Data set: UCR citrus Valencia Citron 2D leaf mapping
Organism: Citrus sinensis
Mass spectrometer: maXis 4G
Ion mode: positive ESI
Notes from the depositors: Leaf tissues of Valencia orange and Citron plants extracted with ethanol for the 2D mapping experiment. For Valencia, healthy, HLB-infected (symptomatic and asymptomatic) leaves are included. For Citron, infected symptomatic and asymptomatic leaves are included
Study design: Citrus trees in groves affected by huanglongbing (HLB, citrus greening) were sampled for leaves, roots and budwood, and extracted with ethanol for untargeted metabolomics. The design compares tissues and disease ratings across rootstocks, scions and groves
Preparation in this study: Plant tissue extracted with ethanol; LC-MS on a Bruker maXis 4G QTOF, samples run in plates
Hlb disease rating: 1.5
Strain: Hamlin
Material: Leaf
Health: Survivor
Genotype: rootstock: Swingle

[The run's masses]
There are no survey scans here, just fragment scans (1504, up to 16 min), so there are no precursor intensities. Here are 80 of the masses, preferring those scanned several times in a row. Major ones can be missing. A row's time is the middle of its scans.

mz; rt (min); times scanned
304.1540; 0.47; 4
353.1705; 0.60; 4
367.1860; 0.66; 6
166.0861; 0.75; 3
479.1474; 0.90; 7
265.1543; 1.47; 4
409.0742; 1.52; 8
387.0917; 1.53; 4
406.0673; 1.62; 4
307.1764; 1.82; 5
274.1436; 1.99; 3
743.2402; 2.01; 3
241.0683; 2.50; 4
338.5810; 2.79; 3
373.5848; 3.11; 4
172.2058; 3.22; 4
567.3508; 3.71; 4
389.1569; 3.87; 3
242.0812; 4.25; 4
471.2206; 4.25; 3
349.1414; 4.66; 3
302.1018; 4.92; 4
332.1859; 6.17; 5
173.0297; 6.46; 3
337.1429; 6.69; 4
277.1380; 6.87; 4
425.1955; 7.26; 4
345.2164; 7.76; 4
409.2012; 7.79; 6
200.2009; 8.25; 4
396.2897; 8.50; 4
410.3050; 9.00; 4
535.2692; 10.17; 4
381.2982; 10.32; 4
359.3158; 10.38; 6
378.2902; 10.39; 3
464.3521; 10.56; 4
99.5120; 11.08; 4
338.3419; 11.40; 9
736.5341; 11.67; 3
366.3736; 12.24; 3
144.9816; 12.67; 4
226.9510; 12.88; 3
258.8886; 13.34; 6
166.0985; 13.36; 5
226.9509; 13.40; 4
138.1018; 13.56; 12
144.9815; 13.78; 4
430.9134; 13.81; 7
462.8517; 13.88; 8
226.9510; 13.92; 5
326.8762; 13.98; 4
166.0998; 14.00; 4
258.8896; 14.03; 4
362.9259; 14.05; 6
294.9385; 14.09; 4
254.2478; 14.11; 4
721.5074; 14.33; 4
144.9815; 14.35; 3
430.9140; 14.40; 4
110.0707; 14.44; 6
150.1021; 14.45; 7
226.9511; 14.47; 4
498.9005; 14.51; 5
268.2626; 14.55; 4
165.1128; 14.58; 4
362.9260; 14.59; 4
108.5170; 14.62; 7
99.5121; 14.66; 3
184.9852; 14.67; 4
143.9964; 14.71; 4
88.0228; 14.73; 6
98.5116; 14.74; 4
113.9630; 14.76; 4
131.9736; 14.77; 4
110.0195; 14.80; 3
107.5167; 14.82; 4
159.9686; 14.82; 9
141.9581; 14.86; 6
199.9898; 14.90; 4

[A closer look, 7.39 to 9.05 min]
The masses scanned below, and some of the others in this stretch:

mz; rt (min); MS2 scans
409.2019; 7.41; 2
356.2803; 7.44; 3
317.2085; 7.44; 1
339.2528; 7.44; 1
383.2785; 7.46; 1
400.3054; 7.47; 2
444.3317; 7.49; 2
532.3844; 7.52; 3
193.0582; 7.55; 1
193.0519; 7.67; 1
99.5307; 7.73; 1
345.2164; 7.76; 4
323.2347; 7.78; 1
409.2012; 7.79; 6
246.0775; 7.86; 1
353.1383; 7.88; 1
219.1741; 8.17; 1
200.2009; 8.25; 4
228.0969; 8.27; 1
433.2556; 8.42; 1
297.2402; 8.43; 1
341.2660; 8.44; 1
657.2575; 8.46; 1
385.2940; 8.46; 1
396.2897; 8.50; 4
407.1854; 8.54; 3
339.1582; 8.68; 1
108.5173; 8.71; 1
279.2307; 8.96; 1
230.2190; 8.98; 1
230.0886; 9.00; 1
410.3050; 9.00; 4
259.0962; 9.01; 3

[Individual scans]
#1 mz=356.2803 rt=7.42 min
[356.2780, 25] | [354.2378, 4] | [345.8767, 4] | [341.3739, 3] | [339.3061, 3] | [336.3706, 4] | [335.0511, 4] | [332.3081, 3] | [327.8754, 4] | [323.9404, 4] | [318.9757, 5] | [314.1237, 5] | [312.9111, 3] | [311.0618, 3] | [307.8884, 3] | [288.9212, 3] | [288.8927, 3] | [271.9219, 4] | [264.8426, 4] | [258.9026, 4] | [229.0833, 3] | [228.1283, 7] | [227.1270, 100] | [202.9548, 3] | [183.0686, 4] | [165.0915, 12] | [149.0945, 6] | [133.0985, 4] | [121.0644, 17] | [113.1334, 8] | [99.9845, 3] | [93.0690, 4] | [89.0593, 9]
Ion formula C20H38NO4+; adduct and structure open. Confidence 0.92.

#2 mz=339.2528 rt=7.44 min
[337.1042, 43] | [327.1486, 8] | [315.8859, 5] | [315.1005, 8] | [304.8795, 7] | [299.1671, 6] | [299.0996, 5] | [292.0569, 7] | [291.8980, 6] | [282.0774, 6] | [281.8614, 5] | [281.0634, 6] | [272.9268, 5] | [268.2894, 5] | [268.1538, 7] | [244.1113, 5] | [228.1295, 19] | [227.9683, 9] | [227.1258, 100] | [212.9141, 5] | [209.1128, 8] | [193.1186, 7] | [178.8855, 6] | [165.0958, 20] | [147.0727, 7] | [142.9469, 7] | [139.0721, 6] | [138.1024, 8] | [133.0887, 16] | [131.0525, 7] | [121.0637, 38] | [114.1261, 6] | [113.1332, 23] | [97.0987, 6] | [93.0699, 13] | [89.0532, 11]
C20H35O4+; most likely C20H34O4 as [M+H]+. No structure assigned. Confidence 0.71.
Candidates for C20H34O4 [M+H]+, with the chance of each: CC(C)(C)CC(C)(C)c1ccc(OCCOCCOCCO)cc1 20% | not listed 80%

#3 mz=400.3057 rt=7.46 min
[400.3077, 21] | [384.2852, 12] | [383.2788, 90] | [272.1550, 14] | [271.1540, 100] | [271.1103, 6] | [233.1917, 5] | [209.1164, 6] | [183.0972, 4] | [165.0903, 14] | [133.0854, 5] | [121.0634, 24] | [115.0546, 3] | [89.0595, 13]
Ion formula C22H42NO5+; adduct and structure open. Confidence 1.00. Class: Benzene and substituted derivatives.

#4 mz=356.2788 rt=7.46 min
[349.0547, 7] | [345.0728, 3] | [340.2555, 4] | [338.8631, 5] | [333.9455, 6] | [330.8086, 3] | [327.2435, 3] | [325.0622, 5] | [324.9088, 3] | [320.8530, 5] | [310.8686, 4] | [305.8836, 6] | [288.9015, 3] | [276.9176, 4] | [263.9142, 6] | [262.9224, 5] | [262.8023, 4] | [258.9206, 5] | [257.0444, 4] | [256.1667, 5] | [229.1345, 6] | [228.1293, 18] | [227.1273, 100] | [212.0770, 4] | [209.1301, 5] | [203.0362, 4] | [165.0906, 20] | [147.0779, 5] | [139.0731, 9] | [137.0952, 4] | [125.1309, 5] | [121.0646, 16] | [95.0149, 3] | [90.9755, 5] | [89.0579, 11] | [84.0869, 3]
Comes out with scan 2, and together they fit one molecule, C20H34O4, as [M+H]+ there and [M+NH4]+ here. That would make the ion C20H38NO4+.

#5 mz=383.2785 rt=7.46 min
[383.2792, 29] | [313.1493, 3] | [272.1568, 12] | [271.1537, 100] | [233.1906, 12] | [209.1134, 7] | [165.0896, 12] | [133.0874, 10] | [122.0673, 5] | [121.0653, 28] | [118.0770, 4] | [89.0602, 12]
[M+H]+ of C22H38O5; best candidate, uncertain: Triton X-45(n=4), CC(C)(C)CC(C)(C)c1ccc(OCCOCCOCCOCCO)cc1. Confidence 0.66. Class: Benzene and substituted derivatives.
Candidates for C22H38O5 [M+H]+, with the chance of each: Triton X-45(n=4), CC(C)(C)CC(C)(C)c1ccc(OCCOCCOCCOCCO)cc1 66% | CCCCCC(C)(C)c1ccc(OCCOCCOCCOCCO)cc1 4% | not listed 30%

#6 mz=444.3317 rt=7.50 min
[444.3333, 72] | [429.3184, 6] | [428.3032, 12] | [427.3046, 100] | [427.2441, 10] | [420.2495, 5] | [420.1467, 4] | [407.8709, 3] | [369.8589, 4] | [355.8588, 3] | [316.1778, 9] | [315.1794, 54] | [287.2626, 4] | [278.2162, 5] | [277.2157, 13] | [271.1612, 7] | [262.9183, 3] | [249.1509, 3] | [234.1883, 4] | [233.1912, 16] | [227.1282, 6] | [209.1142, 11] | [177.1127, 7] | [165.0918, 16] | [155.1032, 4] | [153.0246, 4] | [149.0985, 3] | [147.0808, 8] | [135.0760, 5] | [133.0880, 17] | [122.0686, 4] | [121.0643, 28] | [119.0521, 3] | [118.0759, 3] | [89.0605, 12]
Mass differences fit NH3 to 427.3046. [M+NH4]+ of C24H42O6, probably CC(C)(C)CC(C)(C)c1ccc(OCCOCCOCCOCCOCCO)cc1. Confidence 0.73. Class: Benzene and substituted derivatives. A better scan would help confirm this.
Candidates for C24H42O6 [M+NH4]+, with the chance of each: CC(C)(C)CC(C)(C)c1ccc(OCCOCCOCCOCCOCCO)cc1 73% | not listed 27%

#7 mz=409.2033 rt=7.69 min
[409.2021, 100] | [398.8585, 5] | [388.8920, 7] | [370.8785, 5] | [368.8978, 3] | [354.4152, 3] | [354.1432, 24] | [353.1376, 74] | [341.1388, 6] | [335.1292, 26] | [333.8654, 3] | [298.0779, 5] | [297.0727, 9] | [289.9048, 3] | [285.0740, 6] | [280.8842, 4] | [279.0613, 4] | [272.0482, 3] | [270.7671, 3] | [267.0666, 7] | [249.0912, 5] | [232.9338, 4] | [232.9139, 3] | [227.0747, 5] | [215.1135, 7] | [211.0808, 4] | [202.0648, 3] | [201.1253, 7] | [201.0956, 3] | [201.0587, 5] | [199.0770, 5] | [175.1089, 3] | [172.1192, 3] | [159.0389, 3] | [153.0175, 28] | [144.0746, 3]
C25H29O5+; most likely C25H28O5 as [M+H]+. No structure assigned. Confidence 0.93.
Candidates for C25H28O5 [M+H]+, with the chance of each: Abyssinone V, CC(C)=CCc1cc(C2CC(=O)c3c(O)cc(O)cc3O2)cc(CC=C(C)C)c1O 36% | CC(C)=CCc1cc(C2CC(=O)c3c(O)cc(O)cc3O2)cc2c1OC(C)(C)CC2 5% | not listed 59%

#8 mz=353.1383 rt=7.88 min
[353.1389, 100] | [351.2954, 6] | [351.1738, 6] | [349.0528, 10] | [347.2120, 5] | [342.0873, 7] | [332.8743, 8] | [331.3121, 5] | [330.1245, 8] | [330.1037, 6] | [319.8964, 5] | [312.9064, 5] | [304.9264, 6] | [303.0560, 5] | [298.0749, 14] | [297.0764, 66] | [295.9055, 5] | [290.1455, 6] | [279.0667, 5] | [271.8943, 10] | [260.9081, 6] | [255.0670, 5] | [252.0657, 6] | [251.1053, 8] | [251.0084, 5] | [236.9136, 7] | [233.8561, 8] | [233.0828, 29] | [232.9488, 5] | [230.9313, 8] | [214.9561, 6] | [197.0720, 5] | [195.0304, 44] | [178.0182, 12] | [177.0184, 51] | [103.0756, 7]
Ion formula C21H21O5+; adduct and structure open. May be an in-source fragment. Confidence 0.98.

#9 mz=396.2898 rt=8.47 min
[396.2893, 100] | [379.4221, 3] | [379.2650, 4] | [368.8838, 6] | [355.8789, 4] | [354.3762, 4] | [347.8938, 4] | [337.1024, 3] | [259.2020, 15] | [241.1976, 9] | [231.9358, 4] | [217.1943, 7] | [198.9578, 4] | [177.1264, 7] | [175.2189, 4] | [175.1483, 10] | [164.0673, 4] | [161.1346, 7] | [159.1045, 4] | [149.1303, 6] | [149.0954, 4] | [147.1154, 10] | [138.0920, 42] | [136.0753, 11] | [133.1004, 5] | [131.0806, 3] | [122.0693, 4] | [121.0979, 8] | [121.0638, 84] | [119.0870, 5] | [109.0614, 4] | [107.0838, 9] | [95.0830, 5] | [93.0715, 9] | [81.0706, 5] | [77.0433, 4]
C26H38NO2+; most likely C26H37NO2 as [M+H]+. No structure assigned. Confidence 0.92. Class: Phenols.

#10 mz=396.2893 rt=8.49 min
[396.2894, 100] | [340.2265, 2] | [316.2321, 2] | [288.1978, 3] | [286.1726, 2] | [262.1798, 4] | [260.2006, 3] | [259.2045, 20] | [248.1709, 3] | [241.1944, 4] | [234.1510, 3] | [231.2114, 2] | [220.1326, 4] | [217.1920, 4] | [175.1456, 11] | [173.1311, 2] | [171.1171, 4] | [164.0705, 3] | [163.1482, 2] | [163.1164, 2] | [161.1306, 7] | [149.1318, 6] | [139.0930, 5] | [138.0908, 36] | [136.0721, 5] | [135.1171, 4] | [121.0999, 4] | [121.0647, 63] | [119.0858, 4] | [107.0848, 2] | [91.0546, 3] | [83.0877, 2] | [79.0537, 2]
C26H38NO2+; most likely C26H37NO2 as [M+H]+. No structure assigned. Confidence 0.92. Class: Phenols.

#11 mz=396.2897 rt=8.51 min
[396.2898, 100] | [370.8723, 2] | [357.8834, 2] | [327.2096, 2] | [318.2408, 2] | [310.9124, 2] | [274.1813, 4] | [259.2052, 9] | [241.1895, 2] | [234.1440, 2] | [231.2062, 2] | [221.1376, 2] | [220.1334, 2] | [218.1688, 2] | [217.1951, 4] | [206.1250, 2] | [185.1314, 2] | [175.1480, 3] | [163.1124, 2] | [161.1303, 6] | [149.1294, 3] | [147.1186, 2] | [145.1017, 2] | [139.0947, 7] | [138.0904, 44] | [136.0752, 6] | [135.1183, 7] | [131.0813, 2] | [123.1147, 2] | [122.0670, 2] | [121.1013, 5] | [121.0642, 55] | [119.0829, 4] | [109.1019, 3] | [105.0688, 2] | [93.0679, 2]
C26H38NO2+; most likely C26H37NO2 as [M+H]+. No structure assigned. Confidence 0.92. Class: Phenols.

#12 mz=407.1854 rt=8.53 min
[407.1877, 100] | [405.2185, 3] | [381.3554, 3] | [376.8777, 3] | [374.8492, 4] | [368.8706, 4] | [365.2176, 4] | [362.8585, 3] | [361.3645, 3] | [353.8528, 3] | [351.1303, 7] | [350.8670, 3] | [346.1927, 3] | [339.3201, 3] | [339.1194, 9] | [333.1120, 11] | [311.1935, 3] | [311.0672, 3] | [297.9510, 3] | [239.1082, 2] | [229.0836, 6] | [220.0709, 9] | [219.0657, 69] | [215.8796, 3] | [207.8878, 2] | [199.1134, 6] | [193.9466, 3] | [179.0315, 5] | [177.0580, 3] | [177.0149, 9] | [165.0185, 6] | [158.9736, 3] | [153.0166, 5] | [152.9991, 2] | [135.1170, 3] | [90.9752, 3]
C25H27O5+; most likely C25H26O5 as [M+H]+. No structure assigned. Confidence 0.90.
Candidates for C25H26O5 [M+H]+, with the chance of each: CC(C)=CCc1cccc(C2CC(=O)c3c(O)cc4c(c3O2)C=CC(C)(C)O4)c1O 8% | CC(C)=CCc1cc(C2CC(=O)c3c(O)cc4c(c3O2)C=CC(C)(C)O4)ccc1O 5% | not listed 87%

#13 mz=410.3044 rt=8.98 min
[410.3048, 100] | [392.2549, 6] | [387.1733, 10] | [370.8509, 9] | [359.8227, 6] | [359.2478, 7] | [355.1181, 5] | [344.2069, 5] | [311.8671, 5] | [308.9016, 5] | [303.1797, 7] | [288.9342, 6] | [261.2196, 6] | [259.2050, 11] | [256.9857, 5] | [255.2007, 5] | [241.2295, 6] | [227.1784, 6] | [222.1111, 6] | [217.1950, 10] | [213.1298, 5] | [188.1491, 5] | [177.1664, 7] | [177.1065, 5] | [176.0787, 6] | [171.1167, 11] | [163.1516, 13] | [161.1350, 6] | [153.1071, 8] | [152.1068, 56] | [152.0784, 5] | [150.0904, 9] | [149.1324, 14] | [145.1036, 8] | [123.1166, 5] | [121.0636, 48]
Tentative composition C27H40NO2+. Confidence 0.88.

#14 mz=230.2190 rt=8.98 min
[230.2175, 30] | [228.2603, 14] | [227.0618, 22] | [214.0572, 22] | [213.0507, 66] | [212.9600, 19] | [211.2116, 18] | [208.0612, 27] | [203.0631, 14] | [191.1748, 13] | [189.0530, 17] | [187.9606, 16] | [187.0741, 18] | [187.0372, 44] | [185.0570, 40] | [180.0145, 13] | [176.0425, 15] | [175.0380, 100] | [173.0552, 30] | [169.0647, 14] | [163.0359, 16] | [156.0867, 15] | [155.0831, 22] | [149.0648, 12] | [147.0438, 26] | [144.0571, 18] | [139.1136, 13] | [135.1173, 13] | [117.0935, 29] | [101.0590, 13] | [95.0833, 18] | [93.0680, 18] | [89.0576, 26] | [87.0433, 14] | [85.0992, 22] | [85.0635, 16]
Tentative composition C14H29O2+. What was isolated is the M+1 isotope of that ion.

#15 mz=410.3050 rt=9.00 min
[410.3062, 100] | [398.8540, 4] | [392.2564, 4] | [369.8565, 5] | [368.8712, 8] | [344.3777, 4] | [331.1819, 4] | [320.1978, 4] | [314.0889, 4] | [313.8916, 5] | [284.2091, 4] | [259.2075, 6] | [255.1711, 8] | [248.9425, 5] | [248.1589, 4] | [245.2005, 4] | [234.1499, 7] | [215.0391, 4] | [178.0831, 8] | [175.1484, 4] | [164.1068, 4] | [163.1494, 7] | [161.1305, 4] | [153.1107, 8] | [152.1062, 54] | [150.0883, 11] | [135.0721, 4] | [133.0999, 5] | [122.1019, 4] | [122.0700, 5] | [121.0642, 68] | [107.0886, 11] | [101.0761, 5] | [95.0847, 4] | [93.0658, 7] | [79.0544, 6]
Ion formula C27H40NO2+; adduct and structure open. Confidence 0.94.

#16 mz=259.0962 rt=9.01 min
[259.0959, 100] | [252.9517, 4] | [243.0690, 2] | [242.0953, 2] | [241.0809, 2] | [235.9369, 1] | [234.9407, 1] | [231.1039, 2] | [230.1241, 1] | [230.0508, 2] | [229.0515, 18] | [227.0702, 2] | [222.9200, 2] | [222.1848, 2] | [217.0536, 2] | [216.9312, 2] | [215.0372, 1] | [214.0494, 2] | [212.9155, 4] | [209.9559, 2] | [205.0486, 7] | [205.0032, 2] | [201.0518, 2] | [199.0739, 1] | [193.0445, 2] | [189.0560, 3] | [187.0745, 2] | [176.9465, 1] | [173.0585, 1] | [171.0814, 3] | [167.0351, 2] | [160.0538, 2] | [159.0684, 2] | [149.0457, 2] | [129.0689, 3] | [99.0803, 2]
Ion formula C15H15O4+; adduct and structure open. Confidence 0.99.
Candidates for C15H14O4 [M+H]+, with the chance of each: Alloxanthoxyletin, COc1cc2oc(=O)ccc2c2c1C=CC(C)(C)O2 4% | 4-methoxy-8,8-dimethylpyrano[2,3-f]chromen-2-one, COc1cc(=O)oc2c3c(ccc12)OC(C)(C)C=C3 4% | Luvangetin, COc1c2c(cc3ccc(=O)oc13)C=CC(C)(C)O2 3% | not listed 89%

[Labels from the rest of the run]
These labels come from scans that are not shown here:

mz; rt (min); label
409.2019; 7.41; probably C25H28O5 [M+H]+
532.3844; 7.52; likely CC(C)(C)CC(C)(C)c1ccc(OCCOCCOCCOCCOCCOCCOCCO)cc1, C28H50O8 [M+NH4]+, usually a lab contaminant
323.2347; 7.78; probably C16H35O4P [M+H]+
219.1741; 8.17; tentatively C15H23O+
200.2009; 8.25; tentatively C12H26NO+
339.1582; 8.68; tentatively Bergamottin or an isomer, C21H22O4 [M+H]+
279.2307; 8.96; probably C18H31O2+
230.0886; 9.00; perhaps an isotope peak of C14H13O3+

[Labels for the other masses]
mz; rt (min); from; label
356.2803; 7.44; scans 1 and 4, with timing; probably [M+NH4]+ of the molecule that gives 339.2528 (C20H34O4)
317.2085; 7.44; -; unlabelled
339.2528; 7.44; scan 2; probably C20H34O4 [M+H]+
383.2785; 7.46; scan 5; tentatively Triton X-45(n=4), C22H38O5 [M+H]+, usually a lab contaminant
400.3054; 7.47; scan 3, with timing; probably [M+NH4]+ of the molecule that gives 383.2785 (tentatively Triton X-45(n=4)), usually a lab contaminant
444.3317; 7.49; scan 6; likely CC(C)(C)CC(C)(C)c1ccc(OCCOCCOCCOCCOCCO)cc1, C24H42O6 [M+NH4]+, usually a lab contaminant
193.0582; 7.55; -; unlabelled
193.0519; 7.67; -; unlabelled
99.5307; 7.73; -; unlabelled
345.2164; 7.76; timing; probably [M+Na]+ of the molecule that gives 323.2347 (C16H35O4P)
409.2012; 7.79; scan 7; probably C25H28O5 [M+H]+
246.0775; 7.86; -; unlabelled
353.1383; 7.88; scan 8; C21H21O5+
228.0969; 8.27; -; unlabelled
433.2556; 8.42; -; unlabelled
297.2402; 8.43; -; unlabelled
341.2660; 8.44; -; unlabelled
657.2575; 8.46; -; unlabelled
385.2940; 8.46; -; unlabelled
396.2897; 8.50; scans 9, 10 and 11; probably C26H37NO2 [M+H]+
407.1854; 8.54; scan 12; probably C25H26O5 [M+H]+
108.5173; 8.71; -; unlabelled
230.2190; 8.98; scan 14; perhaps an isotope peak of C14H29O2+
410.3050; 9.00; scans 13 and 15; tentatively C27H40NO2+
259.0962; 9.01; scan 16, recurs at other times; C15H15O4+ (perhaps background, or a peak's tail)

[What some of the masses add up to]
- At 7.44 min, 2 masses probably come from one molecule, C20H34O4: 339.2528 [M+H]+ and 356.2803 [M+NH4]+.
- At 7.46 min, 2 masses probably come from one molecule, tentatively Triton X-45(n=4) (C22H38O5), usually a lab contaminant: 383.2785 [M+H]+ and 400.3054 [M+NH4]+.
- At 7.78 min, 2 masses probably come from one molecule, C16H35O4P: 323.2347 [M+H]+ and 345.2164 [M+Na]+.